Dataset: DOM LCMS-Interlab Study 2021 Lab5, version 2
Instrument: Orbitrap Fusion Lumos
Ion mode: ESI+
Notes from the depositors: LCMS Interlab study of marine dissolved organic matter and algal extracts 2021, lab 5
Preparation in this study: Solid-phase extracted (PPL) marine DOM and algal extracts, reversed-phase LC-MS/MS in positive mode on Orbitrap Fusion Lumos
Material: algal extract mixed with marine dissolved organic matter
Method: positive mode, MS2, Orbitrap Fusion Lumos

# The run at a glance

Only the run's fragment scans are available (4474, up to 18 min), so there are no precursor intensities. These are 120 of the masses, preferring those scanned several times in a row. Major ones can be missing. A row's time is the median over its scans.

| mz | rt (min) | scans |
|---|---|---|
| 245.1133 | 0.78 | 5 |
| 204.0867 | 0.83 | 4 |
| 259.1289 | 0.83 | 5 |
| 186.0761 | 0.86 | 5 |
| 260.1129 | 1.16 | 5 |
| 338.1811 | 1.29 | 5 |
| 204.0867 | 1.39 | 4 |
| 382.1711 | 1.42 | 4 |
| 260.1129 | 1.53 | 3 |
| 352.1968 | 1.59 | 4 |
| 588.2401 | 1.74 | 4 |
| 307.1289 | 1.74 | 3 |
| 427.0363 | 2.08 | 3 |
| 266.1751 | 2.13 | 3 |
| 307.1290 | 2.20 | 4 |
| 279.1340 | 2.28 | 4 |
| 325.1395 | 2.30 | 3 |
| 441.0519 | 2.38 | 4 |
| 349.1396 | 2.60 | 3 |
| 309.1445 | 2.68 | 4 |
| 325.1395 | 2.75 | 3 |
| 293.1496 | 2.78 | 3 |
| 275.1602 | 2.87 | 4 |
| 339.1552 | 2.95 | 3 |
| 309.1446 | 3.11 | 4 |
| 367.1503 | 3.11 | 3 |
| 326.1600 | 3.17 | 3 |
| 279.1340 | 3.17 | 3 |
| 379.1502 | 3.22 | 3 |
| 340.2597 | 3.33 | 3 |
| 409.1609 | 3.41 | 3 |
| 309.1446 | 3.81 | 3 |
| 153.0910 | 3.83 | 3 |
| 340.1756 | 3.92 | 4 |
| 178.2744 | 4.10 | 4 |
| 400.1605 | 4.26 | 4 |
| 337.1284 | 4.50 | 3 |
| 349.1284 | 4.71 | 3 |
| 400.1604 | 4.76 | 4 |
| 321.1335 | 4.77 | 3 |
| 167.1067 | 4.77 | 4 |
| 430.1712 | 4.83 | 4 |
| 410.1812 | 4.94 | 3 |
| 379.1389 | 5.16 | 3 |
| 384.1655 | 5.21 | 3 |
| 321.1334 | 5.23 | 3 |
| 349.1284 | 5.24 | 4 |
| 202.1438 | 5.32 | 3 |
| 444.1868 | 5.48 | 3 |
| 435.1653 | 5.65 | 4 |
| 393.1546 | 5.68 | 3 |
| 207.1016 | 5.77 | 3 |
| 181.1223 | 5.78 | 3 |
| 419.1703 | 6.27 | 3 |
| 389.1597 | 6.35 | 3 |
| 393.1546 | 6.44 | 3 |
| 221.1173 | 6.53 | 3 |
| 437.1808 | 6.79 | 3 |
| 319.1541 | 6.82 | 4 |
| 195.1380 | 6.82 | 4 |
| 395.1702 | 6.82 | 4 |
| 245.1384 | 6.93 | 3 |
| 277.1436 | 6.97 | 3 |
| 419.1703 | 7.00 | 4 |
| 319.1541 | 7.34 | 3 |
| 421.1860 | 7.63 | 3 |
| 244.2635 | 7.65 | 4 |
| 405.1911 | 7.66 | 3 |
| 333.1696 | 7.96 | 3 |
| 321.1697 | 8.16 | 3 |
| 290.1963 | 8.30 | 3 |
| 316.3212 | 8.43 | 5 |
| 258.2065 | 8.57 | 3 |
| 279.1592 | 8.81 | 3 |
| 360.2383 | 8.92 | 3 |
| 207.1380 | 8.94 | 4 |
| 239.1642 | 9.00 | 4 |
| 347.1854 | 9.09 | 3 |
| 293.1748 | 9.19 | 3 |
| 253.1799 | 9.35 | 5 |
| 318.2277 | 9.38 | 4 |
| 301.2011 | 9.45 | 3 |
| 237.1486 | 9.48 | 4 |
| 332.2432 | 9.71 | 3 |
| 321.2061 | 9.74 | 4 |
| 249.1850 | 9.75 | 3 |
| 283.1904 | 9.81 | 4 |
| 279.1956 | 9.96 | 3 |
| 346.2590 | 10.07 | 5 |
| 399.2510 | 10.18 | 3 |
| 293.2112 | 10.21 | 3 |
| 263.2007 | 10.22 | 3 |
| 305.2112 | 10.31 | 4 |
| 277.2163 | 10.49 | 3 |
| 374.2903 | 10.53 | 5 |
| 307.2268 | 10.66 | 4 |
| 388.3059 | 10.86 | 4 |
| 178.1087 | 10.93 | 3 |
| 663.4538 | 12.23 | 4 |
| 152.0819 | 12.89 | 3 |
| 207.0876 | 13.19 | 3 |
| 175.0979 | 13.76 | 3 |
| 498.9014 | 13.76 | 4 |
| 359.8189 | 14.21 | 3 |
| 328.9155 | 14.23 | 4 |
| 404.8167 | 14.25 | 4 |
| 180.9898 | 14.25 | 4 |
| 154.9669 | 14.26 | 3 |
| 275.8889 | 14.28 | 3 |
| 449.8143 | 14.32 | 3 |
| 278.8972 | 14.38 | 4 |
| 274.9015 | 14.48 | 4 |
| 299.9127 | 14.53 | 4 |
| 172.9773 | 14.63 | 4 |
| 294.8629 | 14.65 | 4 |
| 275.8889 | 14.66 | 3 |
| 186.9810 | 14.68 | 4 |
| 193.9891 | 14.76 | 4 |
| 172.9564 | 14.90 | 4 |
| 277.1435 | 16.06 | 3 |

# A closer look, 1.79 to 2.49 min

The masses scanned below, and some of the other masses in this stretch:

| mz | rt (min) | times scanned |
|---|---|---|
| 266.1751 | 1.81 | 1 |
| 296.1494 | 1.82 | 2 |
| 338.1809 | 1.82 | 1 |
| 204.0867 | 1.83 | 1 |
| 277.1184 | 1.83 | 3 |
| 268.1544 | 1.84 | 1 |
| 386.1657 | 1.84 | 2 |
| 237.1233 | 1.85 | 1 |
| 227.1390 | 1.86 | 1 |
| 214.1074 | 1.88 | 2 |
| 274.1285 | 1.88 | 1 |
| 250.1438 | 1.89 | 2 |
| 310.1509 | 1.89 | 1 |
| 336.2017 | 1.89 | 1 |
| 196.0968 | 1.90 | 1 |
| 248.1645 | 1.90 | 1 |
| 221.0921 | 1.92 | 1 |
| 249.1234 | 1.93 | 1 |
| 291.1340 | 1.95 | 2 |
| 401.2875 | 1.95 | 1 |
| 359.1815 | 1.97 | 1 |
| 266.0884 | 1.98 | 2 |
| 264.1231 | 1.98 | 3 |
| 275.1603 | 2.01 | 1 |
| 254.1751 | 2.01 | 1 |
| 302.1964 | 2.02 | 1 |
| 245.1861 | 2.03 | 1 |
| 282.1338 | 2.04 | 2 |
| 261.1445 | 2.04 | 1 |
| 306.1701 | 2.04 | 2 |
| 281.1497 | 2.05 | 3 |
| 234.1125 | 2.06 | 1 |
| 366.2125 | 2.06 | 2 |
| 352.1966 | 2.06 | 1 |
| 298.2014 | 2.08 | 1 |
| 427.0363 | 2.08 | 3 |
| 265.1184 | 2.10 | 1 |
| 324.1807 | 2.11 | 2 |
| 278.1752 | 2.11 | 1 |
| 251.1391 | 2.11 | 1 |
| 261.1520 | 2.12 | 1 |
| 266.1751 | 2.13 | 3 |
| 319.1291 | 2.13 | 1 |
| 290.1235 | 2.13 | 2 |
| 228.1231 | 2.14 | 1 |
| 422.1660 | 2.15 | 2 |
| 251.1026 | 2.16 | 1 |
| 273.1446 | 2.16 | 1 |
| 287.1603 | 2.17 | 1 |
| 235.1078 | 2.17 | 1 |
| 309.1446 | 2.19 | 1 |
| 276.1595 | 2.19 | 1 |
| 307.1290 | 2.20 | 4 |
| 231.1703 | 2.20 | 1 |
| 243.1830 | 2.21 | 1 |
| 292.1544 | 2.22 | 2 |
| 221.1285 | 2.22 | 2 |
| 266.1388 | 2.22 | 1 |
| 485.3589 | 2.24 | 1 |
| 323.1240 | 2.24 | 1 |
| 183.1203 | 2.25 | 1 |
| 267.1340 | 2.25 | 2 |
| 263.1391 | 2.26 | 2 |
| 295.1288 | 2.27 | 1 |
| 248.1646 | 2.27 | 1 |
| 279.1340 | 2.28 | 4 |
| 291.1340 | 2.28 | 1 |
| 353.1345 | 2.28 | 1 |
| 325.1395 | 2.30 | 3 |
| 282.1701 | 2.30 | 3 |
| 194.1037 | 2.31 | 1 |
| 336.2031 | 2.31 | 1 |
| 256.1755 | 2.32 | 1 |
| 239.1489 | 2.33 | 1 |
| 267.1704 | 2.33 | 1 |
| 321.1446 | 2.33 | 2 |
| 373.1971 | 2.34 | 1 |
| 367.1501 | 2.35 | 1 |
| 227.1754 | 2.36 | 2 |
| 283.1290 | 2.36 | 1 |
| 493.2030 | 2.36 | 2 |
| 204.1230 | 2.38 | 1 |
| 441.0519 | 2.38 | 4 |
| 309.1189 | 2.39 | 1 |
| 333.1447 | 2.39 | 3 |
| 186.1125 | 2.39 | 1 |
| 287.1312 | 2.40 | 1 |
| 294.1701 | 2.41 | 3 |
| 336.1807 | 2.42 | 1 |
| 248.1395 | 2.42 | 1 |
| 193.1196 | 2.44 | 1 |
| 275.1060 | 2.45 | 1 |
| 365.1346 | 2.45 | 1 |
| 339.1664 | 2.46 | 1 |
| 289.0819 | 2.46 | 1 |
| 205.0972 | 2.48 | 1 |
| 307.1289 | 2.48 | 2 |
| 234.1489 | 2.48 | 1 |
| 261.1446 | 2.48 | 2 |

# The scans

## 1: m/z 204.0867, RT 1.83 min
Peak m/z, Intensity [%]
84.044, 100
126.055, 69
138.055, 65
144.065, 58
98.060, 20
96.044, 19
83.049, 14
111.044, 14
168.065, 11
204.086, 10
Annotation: [M+H-H2O]+ of C8H15NO6; probably N-acetylglucosamine, CC(=O)NC1C(O)OC(CO)C(O)C1O or a near isomer. Confidence 0.75.
Annotated peaks:
83.049 = C5H7O+ loss of C3H7NO4
84.044 = C4H6NO+ loss of C4H8O4
96.044 = C5H6NO+ loss of C3H8O4
98.060 = C5H8NO+ loss of C3H6O4
111.044 = C6H7O2+ loss of C2H7NO3
126.055 = C6H8NO2+ loss of C2H6O3
138.055 = C7H8NO2+
144.065 = C6H10NO3+ loss of C2H4O2
168.065 = C8H10NO3+ loss of 2 H2O
204.086 = precursor
Chance of each structure for C8H15NO6 [M+H-H2O]+:
N-acetylglucosamine, CC(=O)NC1C(O)OC(CO)C(O)C1O, p=44%
N-Acetyl-D-Mannosamine, CC(=O)NC(C=O)C(O)C(O)C(O)CO, p=5%
other, p=51%

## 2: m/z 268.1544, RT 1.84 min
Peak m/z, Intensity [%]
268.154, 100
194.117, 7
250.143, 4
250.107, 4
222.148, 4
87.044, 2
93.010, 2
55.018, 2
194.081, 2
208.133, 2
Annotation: Ion formula probably C14H22NO4+. Confidence 0.89.
Annotated peaks:
55.018 = C3H3O+
87.044 = C4H7O2+ loss of C10H15NO2
194.081 = C10H12NO3+ loss of C4H10O
194.117 = C11H16NO2+ loss of C3H6O2
208.133 = C12H18NO2+ loss of C2H4O2
222.148 = C13H20NO2+ loss of CH2O2
250.143 = C14H20NO3+ loss of H2O
268.154 = precursor

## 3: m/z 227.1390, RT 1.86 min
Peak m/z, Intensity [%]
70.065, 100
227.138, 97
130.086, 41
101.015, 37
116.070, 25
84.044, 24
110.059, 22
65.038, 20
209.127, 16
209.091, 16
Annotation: Ion C11H19N2O3+, likely [M+H]+ of C11H18N2O3; structure open. Confidence 0.89.
Annotated peaks:
65.038 = C5H5+ loss of C6H14N2O3
70.065 = C4H8N+ loss of C7H11NO3
84.044 = C4H6NO+ loss of C7H13NO2
110.059 = C6H8NO+ loss of C5H11NO2
116.070 = C5H10NO2+ loss of C6H9NO
130.086 = C6H12NO2+ loss of C5H7NO
209.127 = C11H17N2O2+ loss of H2O
227.138 = precursor

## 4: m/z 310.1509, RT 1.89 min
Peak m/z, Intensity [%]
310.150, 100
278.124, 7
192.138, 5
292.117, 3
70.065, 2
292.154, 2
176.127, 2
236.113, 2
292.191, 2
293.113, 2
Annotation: Likely metal adduct ion. Confidence 0.56.

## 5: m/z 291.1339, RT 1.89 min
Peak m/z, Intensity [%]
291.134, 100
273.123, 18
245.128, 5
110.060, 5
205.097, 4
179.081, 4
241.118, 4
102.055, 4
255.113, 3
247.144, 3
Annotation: The ion is C15H19N2O4+. Confidence 0.99.
Annotated peaks:
102.055 = C4H8NO2+ loss of C11H11NO2
110.060 = C6H8NO+ loss of C9H11NO3
179.081 = C9H11N2O2+ loss of C6H8O2
205.097 = C11H13N2O2+ loss of C4H6O2
241.118 = C11H17N2O4+ loss of C4H2
245.128 = C14H17N2O2+ loss of CH2O2
247.144 = C14H19N2O2+ loss of CO2
255.113 = C15H15N2O2+ loss of 2 H2O
273.123 = C15H17N2O3+ loss of H2O
291.134 = precursor

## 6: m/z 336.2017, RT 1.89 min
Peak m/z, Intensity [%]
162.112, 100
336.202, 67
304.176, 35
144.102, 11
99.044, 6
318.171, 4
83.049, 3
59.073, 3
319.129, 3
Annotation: Ion C15H30NO7+, likely [M+H]+ of C15H29NO7; structure open. Confidence 0.71.
Annotated peaks:
99.044 = C5H7O2+
144.102 = C7H14NO2+ loss of C8H16O5
162.112 = C7H16NO3+ loss of C8H14O4
304.176 = C14H26NO6+ loss of CH4O
336.202 = precursor

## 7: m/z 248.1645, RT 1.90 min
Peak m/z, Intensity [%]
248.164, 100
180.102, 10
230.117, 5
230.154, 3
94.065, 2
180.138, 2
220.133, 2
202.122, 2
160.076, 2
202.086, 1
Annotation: Ion C15H22NO2+, likely [M+H]+ of C15H21NO2; structure open. Confidence 0.71.
Annotated peaks:
94.065 = C6H8N+ loss of C9H14O2
160.076 = C10H10NO+ loss of C5H12O
180.102 = C10H14NO2+ loss of C5H8
180.138 = C11H18NO+ loss of C4H4O
202.122 = C13H16NO+ loss of C2H6O
220.133 = C13H18NO2+ loss of C2H4
230.154 = C15H20NO+ loss of H2O
248.164 = precursor
Chance of each structure for C15H21NO2 [M+H]+:
CC1CC(=O)N2CCCC3C(=O)CC(=C3CC2)C1, p=8%
Ketobemidone, CCC(=O)C1(c2cccc(O)c2)CCN(C)CC1, p=4%
other, p=88%

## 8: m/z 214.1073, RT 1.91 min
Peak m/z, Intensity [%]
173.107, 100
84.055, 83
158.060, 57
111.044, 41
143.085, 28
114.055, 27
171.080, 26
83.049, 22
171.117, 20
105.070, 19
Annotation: The ion is C10H16NO4+. This scan alone may not settle the call.

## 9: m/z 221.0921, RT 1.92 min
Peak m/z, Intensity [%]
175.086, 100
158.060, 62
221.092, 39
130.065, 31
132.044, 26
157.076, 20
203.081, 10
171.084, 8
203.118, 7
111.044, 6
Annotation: [M+H]+ of C11H12N2O3; best candidate, uncertain: Oxindolylalanine, NC(CC1C(=O)Nc2ccccc21)C(=O)O. Confidence 0.62.
Annotated peaks:
111.044 = C6H7O2+ loss of C5H6N2O
130.065 = C9H8N+ loss of C2H5NO3
132.044 = C8H6NO+ loss of C3H7NO2
157.076 = C10H9N2+ loss of CH2O2 + H2O
158.060 = C10H8NO+ loss of CH5NO2
175.086 = C10H11N2O+ loss of CH2O2
203.081 = C11H11N2O2+ loss of H2O
221.092 = precursor
Chance of each structure for C11H12N2O3 [M+H]+:
Oxindolylalanine, NC(CC1C(=O)Nc2ccccc21)C(=O)O, p=62%
O=C(O)C1CC2c3ccccc3NOC2N1, p=4%
2-(3-amino-2-oxo-3,4-dihydro-1H-quinolin-4-yl)acetic acid, NC1C(=O)Nc2ccccc2C1CC(=O)O, p=4%
O=C(O)C1CC2(O)c3ccccc3NC2N1, p=3%
other, p=27%

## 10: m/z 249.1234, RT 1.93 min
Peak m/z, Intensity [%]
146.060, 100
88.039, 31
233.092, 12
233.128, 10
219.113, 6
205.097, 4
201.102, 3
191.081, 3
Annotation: Ion C13H17N2O3+, likely [M+H]+ of C13H16N2O3; structure open. Confidence 0.86.
Annotated peaks:
88.039 = C3H6NO2+ loss of C10H11NO
146.060 = C9H8NO+ loss of C4H9NO2
219.113 = C12H15N2O2+ loss of CH2O
233.092 = C12H13N2O3+ loss of CH4

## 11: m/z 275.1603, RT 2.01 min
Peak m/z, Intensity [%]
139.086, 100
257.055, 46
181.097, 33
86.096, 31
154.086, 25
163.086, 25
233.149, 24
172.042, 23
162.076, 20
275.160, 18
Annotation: Ion C12H23N2O5+, likely [M+H]+ of C12H22N2O5; structure open. Confidence 0.71.
Annotated peaks:
86.096 = C5H12N+ loss of C7H11NO5
139.086 = C7H11N2O+ loss of C5H12O4
154.086 = C8H12NO2+ loss of C4H11NO3
162.076 = C6H12NO4+ loss of C6H11NO
163.086 = C9H11N2O+
181.097 = C9H13N2O2+
233.149 = C10H21N2O4+ loss of C2H2O
275.160 = precursor

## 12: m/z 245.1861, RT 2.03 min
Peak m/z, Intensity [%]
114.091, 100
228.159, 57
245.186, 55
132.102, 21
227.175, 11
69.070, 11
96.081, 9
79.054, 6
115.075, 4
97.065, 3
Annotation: Likely N-(6-aminohexanoyl)-6-aminohexanoic acid, NCCCCCC(=O)NCCCCCC(=O)O (C12H24N2O3, [M+H]+). Confidence 0.74.
Annotated peaks:
69.070 = C5H9+ loss of C7H16N2O3
79.054 = C6H7+
96.081 = C6H10N+ loss of C6H15NO3
114.091 = C6H12NO+ (*C(=O)CCCCCN)
132.102 = C6H14NO2+ (*NCCCCCC(=O)O)
227.175 = C12H23N2O2+ loss of H2O
228.159 = C12H22NO3+ loss of NH3
245.186 = precursor
Chance of each structure for C12H24N2O3 [M+H]+:
N-(6-aminohexanoyl)-6-aminohexanoic acid, NCCCCCC(=O)NCCCCCC(=O)O, p=74%
other, p=26%

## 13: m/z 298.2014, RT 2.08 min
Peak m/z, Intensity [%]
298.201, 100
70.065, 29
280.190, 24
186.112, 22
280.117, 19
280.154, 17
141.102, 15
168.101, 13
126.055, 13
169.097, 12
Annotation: Ion C16H28NO4+, likely [M+H]+ of C16H27NO4; structure open. Confidence 0.74.
Annotated peaks:
70.065 = C4H8N+
126.055 = C6H8NO2+ loss of C10H20O2
168.101 = C9H14NO2+ loss of C7H14O2
186.112 = C9H16NO3+ loss of C7H12O
280.190 = C16H26NO3+ loss of H2O
298.201 = precursor

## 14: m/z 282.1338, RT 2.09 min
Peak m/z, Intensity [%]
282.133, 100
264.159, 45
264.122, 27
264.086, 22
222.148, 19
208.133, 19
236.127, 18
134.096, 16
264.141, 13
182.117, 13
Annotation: Ion C14H20NO5+, likely [M+H]+ of C14H19NO5; structure open. Confidence 0.85.
Annotated peaks:
134.096 = C9H12N+ loss of C5H8O5
182.117 = C10H16NO2+ loss of C4H4O3
208.133 = C12H18NO2+ loss of C2H2O3
236.127 = C13H18NO3+ loss of CH2O2
264.122 = C14H18NO4+ loss of H2O
282.133 = precursor

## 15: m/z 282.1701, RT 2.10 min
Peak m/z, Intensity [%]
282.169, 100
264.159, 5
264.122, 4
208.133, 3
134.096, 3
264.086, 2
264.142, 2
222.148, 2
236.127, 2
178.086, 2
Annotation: Ion C15H24NO4+, likely [M+H]+ of C15H23NO4; structure open. Confidence 0.83.
Annotated peaks:
134.096 = C9H12N+ loss of C6H12O4
178.086 = C10H12NO2+ loss of C5H12O2
208.133 = C12H18NO2+ loss of C3H6O2
222.148 = C13H20NO2+ loss of C2H4O2
236.127 = C13H18NO3+ loss of C2H6O
264.159 = C15H22NO3+ loss of H2O
282.169 = precursor

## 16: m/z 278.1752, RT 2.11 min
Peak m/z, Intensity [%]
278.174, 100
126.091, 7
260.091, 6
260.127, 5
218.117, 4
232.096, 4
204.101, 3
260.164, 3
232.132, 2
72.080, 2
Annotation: Ion formula probably C16H24NO3+. Confidence 0.72.
Annotated peaks:
72.080 = C4H10N+
126.091 = C7H12NO+ loss of C9H12O2
204.101 = C12H14NO2+ loss of C4H10O
218.117 = C13H16NO2+ loss of C3H8O
232.132 = C14H18NO2+ loss of C2H6O
260.164 = C16H22NO2+ loss of H2O
278.174 = precursor

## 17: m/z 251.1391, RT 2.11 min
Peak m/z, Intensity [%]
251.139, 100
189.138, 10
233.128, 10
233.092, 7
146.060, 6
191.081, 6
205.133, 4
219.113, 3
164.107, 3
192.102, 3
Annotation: Ion C13H19N2O3+, likely [M+H]+ of C13H18N2O3; structure open. Confidence 0.76.
Annotated peaks:
146.060 = C9H8NO+ loss of C4H11NO2
164.107 = C10H14NO+ loss of C3H5NO2
189.138 = C12H17N2+ loss of CH2O3
191.081 = C10H11N2O2+ loss of C3H8O
192.102 = C11H14NO2+ loss of C2H5NO
205.133 = C12H17N2O+ loss of CH2O2
219.113 = C12H15N2O2+ loss of CH4O
233.128 = C13H17N2O2+ loss of H2O
251.139 = precursor

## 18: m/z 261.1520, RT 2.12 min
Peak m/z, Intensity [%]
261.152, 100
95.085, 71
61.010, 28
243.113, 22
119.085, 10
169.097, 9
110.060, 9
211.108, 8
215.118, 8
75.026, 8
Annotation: Low-mass fragments fit 95.085 C7H11+.

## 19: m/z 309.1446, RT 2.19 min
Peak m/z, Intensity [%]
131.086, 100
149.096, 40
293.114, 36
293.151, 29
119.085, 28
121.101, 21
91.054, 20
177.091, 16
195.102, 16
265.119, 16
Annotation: Ion formula probably C15H21N2O5+. Confidence 0.52.
Annotated peaks:
91.054 = C7H7+
119.085 = C9H11+ loss of C6H10N2O5
121.101 = C9H13+ loss of C6H8N2O5
131.086 = C10H11+ loss of C5H10N2O5
149.096 = C10H13O+ loss of C5H8N2O4
177.091 = C11H13O2+ loss of C4H8N2O3
195.102 = C11H15O3+ loss of C4H6N2O2

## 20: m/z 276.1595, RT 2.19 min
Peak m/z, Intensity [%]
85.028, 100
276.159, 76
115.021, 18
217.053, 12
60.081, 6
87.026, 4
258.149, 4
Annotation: Ion formula probably C16H22NO3+. Confidence 0.81.
Annotated peaks:
60.081 = C3H10N+
85.028 = C4H5O2+ loss of C12H17NO
276.159 = precursor

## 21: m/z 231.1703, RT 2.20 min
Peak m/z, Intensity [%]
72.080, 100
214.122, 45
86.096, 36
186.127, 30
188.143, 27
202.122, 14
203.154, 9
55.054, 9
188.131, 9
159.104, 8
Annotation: Ion C11H23N2O3+, likely [M+H]+ of C11H22N2O3; structure open. Confidence 0.90.
Annotated peaks:
55.054 = C4H7+ loss of C7H16N2O3
72.080 = C4H10N+ loss of C7H13NO3
86.096 = C5H12N+ loss of C6H11NO3

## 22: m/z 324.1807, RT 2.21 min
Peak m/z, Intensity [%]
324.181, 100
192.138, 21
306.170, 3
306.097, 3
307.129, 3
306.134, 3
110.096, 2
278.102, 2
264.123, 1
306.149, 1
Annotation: Ion C17H26NO5+, likely [M+H]+ of C17H25NO5; structure open. This scan alone may not settle the call. Confidence 0.73.
Annotated peaks:
110.096 = C7H12N+
192.138 = C12H18NO+ loss of C5H8O4
264.123 = C14H18NO4+ loss of C3H8O
306.170 = C17H24NO4+ loss of H2O
324.181 = precursor

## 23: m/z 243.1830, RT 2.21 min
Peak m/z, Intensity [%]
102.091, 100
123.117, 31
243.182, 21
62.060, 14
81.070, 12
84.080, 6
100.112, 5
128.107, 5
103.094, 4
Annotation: Low-mass fragments fit 123.117 C9H15+, 102.091 C5H12NO+, 84.080 C5H10N+, 81.070 C6H9+, 62.060 C2H8NO+.

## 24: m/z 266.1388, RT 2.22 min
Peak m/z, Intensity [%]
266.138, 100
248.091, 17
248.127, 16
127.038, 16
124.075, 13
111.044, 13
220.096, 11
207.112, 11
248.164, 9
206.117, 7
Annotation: The ion is C14H20NO4+. Confidence 0.97.
Annotated peaks:
111.044 = C6H7O2+ loss of C8H13NO2
124.075 = C7H10NO+ loss of C7H10O3
127.038 = C6H7O3+ loss of C8H13NO
206.117 = C12H16NO2+ loss of C2H4O2
220.096 = C12H14NO3+ loss of C2H6O
248.127 = C14H18NO3+ loss of H2O
266.138 = precursor

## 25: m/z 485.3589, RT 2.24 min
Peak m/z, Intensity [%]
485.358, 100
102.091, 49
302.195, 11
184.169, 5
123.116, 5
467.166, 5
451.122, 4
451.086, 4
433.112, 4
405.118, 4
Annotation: [M+H]+ of C26H48N2O6; a weak lead is CC1(C)CC(OC(=O)CCC(=O)OC2CC(C)(C)N(CCO)C(C)(C)C2)CC(C)(C)N1CCO or something close to it. Confidence 0.51.
Annotated peaks:
102.091 = C5H12NO+
123.116 = C9H15+
184.169 = C11H22NO+
302.195 = C15H28NO5+ loss of C11H21NO
485.358 = precursor
Chance of each structure for C26H48N2O6 [M+H]+:
CC1(C)CC(OC(=O)CCC(=O)OC2CC(C)(C)N(CCO)C(C)(C)C2)CC(C)(C)N1CCO, p=27%
CCON1C(C)(C)CC(OC(=O)CCC(=O)OC2CC(C)(C)N(OCC)C(C)(C)C2)CC1(C)C, p=4%
other, p=69%

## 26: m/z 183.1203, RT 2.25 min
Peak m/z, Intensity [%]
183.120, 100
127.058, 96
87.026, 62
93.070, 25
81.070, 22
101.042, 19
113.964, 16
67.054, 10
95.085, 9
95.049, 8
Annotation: Ion formula probably C11H19S+. Confidence 0.76.
Annotated peaks:
67.054 = C5H7+ loss of C6H12S
81.070 = C6H9+ loss of C5H10S
87.026 = C4H7S+ loss of C7H12
93.070 = C7H9+ loss of C4H10S
95.085 = C7H11+ loss of C4H8S
101.042 = C5H9S+ loss of C6H10
127.058 = C7H11S+ loss of C4H8
183.120 = precursor

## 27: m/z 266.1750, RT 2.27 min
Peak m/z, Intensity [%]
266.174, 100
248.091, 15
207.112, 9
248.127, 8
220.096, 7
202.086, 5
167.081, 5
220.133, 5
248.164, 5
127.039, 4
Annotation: Ion formula probably C15H24NO3+. This scan alone may not settle the call.

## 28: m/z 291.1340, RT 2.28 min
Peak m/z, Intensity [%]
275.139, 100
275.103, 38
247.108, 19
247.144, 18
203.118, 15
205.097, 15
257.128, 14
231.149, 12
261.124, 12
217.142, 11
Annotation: The ion is C15H19N2O4+. This scan alone may not settle the call. Confidence 0.97.
Annotated peaks:
203.118 = C12H15N2O+ loss of C3H4O3
205.097 = C11H13N2O2+ loss of C4H6O2
247.108 = C13H15N2O3+ loss of C2H4O
247.144 = C14H19N2O2+ loss of CO2
261.124 = C14H17N2O3+ loss of CH2O
275.103 = C14H15N2O4+ loss of CH4

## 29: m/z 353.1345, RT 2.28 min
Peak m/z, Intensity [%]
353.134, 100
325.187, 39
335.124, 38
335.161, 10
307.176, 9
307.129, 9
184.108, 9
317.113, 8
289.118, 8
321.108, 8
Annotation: Ion formula probably C16H21N2O7+. This scan alone may not settle the call. Confidence 0.82.
Annotated peaks:
289.118 = C15H17N2O4+ loss of CH2O2 + H2O
307.129 = C15H19N2O5+ loss of CH2O2
317.113 = C16H17N2O5+ loss of 2 H2O
321.108 = C15H17N2O6+ loss of CH4O
335.124 = C16H19N2O6+ loss of H2O
353.134 = precursor

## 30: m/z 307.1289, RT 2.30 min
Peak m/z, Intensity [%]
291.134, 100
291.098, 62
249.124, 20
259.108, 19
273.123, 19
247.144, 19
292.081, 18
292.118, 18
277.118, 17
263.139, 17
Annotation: Ion formula probably C15H19N2O5+. This scan alone may not settle the call. Confidence 0.83.
Annotated peaks:
249.124 = C13H17N2O3+ loss of C2H2O2
259.108 = C14H15N2O3+ loss of CH4O2
263.139 = C14H19N2O3+ loss of CO2
277.118 = C14H17N2O4+ loss of CH2O
291.098 = C14H15N2O5+ loss of CH4

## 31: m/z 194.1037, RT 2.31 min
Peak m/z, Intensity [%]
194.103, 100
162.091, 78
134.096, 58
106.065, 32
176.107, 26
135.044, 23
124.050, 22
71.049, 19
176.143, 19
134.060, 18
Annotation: Ion formula probably C8H12N5O+.

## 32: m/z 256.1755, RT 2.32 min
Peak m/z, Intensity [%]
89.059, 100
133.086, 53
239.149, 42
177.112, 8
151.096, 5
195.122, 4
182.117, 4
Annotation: [M+NH4]+ of C10H22O6: pentaethylene glycol, OCCOCCOCCOCCOCCO. Confidence 0.91.
Annotated peaks:
89.059 = C4H9O2+ (*CCOCCO)
133.086 = C6H13O3+ (*CCOCCOCCO)
151.096 = C6H15O4+ (*OCCOCCOCCO)
177.112 = C8H17O4+ (*CCOCCOCCOCCO)
195.122 = C8H19O5+ (*OCCOCCOCCOCCO)
239.149 = C10H23O6+ loss of NH3
Chance of each structure for C10H22O6 [M+NH4]+:
pentaethylene glycol, OCCOCCOCCOCCOCCO, p=91%
other, p=9%

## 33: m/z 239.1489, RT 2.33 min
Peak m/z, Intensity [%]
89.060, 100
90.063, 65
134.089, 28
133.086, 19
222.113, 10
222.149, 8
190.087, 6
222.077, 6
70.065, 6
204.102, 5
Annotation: Appears at about the same time as scan 32, and together they fit one molecule, C10H22O6, as [M+NH4]+ there and [M+H]+ here. So this ion is probably C10H23O6+.
Annotated peaks:
89.060 = C4H9O2+ loss of C6H14O4
133.086 = C6H13O3+ loss of C4H10O3
Chance of each structure for C10H22O6 [M+H]+:
pentaethylene glycol, OCCOCCOCCOCCOCCO, p=31%
other, p=69%

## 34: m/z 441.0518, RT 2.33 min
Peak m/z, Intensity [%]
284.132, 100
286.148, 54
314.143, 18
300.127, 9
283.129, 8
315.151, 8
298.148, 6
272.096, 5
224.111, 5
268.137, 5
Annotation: Probably not a sample metabolite as such: calcium adduct ion, CaC17H21O9S+. Confidence 0.51.

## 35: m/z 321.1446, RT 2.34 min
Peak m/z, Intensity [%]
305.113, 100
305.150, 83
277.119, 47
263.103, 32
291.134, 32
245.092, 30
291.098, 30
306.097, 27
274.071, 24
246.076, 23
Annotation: The ion is C16H21N2O5+. This scan alone may not settle the call. Confidence 0.97.
Annotated peaks:
245.092 = C13H13N2O3+ loss of C3H8O2
246.076 = C13H12NO4+ loss of C3H9NO
263.103 = C13H15N2O4+ loss of C3H6O
277.119 = C14H17N2O4+ loss of C2H4O
291.098 = C14H15N2O5+ loss of C2H6
291.134 = C15H19N2O4+ loss of CH2O
305.113 = C15H17N2O5+ loss of CH4

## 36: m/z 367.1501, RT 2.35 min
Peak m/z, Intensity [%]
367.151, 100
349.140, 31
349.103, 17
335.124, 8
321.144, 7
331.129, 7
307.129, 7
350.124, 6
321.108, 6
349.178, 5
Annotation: The ion is C17H23N2O7+. This scan alone may not settle the call. Confidence 0.97.
Annotated peaks:
307.129 = C15H19N2O5+ loss of C2H4O2
321.108 = C15H17N2O6+ loss of C2H6O
321.144 = C16H21N2O5+ loss of CH2O2
331.129 = C17H19N2O5+ loss of 2 H2O
335.124 = C16H19N2O6+ loss of CH4O
349.140 = C17H21N2O6+ loss of H2O
350.124 = C17H20NO7+ loss of NH3
367.151 = precursor

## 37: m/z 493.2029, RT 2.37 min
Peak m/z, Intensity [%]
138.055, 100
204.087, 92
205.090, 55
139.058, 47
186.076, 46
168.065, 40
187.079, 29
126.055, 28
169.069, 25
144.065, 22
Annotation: Ion C20H33N2O12+, likely [M+H]+ of C20H32N2O12; structure open. Confidence 0.77. Class: Organooxygen compounds.
Annotated peaks:
126.055 = C6H8NO2+
138.055 = C7H8NO2+
144.065 = C6H10NO3+
168.065 = C8H10NO3+
186.076 = C8H12NO4+
204.087 = C8H14NO5+

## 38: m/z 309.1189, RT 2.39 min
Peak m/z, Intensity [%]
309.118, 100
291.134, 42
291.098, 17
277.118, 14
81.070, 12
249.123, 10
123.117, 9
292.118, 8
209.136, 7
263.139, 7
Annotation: Low-mass fragments fit 123.117 C9H15+, 81.070 C6H9+.

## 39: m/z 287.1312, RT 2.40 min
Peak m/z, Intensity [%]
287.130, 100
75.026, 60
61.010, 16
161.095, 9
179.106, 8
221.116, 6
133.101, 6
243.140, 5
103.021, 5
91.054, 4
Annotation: Low-mass fragments fit 133.101 C10H13+, 91.054 C7H7+. Formula candidates: C14H23O4S+, score 0.25.

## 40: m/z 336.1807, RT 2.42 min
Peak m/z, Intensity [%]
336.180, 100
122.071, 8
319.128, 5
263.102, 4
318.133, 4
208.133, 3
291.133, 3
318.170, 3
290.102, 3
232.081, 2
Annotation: Likely metal adduct ion. Confidence 0.59.

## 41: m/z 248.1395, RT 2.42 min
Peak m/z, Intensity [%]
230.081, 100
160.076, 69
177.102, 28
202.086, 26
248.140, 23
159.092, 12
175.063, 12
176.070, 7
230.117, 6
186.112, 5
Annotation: The ion is C13H18N3O2+. Confidence 0.92.
Annotated peaks:
159.092 = C10H11N2+ loss of C3H7NO2
160.076 = C10H10NO+ loss of C3H8N2O
175.063 = C10H9NO2+•
176.070 = C10H10NO2+ loss of C3H8N2
177.102 = C10H13N2O+ loss of C3H5NO
202.086 = C12H12NO2+ loss of CH6N2
248.140 = precursor

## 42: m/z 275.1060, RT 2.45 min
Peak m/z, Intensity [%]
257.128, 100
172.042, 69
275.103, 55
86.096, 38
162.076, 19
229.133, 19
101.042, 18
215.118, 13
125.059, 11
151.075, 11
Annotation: Low-mass fragments fit 162.076 C6H12NO4+, 151.075 C9H11O2+, 125.059 C7H9O2+, 86.096 C5H12N+. Possible markers: 86.096 (leucine or isoleucine immonium).

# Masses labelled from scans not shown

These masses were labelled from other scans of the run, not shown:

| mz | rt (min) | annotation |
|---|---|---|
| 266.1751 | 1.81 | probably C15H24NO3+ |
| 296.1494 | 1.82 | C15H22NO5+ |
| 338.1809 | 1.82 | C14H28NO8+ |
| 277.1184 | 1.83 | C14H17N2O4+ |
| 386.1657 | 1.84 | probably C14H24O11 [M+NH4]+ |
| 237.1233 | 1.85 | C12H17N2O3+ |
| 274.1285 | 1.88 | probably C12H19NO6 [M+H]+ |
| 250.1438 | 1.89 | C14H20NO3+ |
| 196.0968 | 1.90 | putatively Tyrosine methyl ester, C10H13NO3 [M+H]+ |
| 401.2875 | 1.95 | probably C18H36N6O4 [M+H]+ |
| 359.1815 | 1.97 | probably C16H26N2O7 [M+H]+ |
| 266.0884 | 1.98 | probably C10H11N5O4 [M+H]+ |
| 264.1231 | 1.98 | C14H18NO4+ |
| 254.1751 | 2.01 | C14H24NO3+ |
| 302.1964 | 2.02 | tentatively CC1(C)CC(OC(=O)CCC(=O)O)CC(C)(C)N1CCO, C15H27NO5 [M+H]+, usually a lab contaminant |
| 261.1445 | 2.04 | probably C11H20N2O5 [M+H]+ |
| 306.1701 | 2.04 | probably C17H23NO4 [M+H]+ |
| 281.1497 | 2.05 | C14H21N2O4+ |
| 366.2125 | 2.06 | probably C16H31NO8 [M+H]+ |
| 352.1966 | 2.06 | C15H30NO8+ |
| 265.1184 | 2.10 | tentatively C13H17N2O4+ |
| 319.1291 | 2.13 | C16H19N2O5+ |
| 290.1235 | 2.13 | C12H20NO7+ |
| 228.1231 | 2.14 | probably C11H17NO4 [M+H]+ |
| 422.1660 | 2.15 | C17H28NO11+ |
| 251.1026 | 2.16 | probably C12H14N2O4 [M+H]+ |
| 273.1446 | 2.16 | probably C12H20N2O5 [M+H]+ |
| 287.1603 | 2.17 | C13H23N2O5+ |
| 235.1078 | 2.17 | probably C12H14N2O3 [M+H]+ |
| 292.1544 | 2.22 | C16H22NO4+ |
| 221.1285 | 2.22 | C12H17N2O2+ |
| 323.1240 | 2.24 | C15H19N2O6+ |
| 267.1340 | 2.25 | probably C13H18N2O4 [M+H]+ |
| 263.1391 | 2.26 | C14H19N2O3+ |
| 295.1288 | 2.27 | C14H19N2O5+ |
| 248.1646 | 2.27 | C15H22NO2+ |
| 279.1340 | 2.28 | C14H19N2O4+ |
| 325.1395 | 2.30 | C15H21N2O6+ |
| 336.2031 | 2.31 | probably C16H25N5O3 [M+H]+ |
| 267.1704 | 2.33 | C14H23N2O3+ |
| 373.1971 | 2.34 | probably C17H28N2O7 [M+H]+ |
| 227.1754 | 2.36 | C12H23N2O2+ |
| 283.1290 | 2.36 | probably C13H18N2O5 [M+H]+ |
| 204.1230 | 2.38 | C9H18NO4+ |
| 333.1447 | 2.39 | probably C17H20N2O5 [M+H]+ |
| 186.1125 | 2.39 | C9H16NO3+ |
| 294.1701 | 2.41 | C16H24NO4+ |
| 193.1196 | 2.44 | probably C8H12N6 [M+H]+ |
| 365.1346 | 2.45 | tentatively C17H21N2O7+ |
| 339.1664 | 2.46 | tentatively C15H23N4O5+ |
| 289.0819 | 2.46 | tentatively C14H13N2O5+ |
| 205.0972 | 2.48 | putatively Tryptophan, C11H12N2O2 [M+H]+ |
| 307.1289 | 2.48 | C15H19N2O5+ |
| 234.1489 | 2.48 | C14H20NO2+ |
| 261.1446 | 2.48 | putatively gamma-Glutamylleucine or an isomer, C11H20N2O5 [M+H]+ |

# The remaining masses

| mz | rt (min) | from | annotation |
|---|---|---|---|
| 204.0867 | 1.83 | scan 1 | likely N-acetylglucosamine or an isomer, C8H15NO6 [M+H-H2O]+ |
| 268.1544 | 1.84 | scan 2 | tentatively C14H22NO4+ |
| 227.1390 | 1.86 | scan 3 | probably C11H18N2O3 [M+H]+ |
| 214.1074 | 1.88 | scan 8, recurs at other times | probably C10H16NO4+ (perhaps background, or a peak's tail) |
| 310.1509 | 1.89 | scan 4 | probably a metal adduct ion |
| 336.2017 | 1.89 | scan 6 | probably C15H29NO7 [M+H]+ |
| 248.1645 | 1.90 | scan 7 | probably C15H21NO2 [M+H]+ |
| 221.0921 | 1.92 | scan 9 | tentatively Oxindolylalanine, C11H12N2O3 [M+H]+ |
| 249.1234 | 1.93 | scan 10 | probably C13H16N2O3 [M+H]+ |
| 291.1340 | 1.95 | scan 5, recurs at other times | C15H19N2O4+ (perhaps background, or a peak's tail) |
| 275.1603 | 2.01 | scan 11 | probably C12H22N2O5 [M+H]+ |
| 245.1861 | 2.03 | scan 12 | likely N-(6-aminohexanoyl)-6-aminohexanoic acid, C12H24N2O3 [M+H]+, usually a lab contaminant |
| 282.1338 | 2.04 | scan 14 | probably C14H19NO5 [M+H]+ |
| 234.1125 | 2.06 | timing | probably [M+H-NH3]+ of the molecule that gives 251.1391 (C13H18N2O3) |
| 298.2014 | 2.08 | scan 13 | probably C16H27NO4 [M+H]+ |
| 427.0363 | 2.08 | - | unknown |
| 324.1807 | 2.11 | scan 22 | probably C17H25NO5 [M+H]+ |
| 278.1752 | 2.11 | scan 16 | tentatively C16H24NO3+ |
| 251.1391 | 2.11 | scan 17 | probably C13H18N2O3 [M+H]+ |
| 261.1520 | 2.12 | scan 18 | unknown |
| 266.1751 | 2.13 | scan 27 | tentatively C15H24NO3+ |
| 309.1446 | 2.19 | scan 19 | tentatively C15H21N2O5+ |
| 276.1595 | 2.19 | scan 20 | tentatively C16H22NO3+ |
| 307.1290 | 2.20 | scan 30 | tentatively C15H19N2O5+ |
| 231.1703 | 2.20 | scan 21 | probably C11H22N2O3 [M+H]+ |
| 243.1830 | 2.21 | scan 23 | unknown |
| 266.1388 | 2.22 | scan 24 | C14H20NO4+ |
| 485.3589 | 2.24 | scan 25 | tentatively CC1(C)CC(OC(=O)CCC(=O)OC2CC(C)(C)N(CCO)C(C)(C)C2)CC(C)(C)N1CCO or an isomer, C26H48N2O6 [M+H]+, usually a lab contaminant |
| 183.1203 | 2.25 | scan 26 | tentatively C11H19S+ |
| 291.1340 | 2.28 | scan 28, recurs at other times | probably C15H19N2O4+ (perhaps background, or a peak's tail) |
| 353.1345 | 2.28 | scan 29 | tentatively C16H21N2O7+ |
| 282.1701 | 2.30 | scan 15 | probably C15H23NO4 [M+H]+ |
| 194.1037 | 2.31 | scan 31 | tentatively C8H12N5O+ |
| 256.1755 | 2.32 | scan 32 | pentaethylene glycol, C10H22O6 [M+NH4]+, usually a lab contaminant |
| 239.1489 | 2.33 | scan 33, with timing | probably [M+H]+ of the molecule that gives 256.1755 (pentaethylene glycol), usually a lab contaminant |
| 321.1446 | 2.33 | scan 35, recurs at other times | probably C16H21N2O5+ (perhaps background, or a peak's tail) |
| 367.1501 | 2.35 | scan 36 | probably C17H23N2O7+ |
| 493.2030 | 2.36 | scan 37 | probably C20H32N2O12 [M+H]+ |
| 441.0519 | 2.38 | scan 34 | probably a calcium adduct ion |
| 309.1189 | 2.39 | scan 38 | unknown |
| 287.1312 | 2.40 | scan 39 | unknown |
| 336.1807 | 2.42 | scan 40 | probably a metal adduct ion |
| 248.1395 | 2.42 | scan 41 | C13H18N3O2+ |
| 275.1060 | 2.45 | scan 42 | unknown |

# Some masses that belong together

- At 2.11 min, 2 masses probably come from one molecule, C13H18N2O3: 251.1391 [M+H]+ and 234.1125 [M+H-NH3]+.
- At 2.32 min, 2 masses probably come from one molecule, pentaethylene glycol (C10H22O6), usually a lab contaminant: 256.1755 [M+NH4]+ and 239.1489 [M+H]+.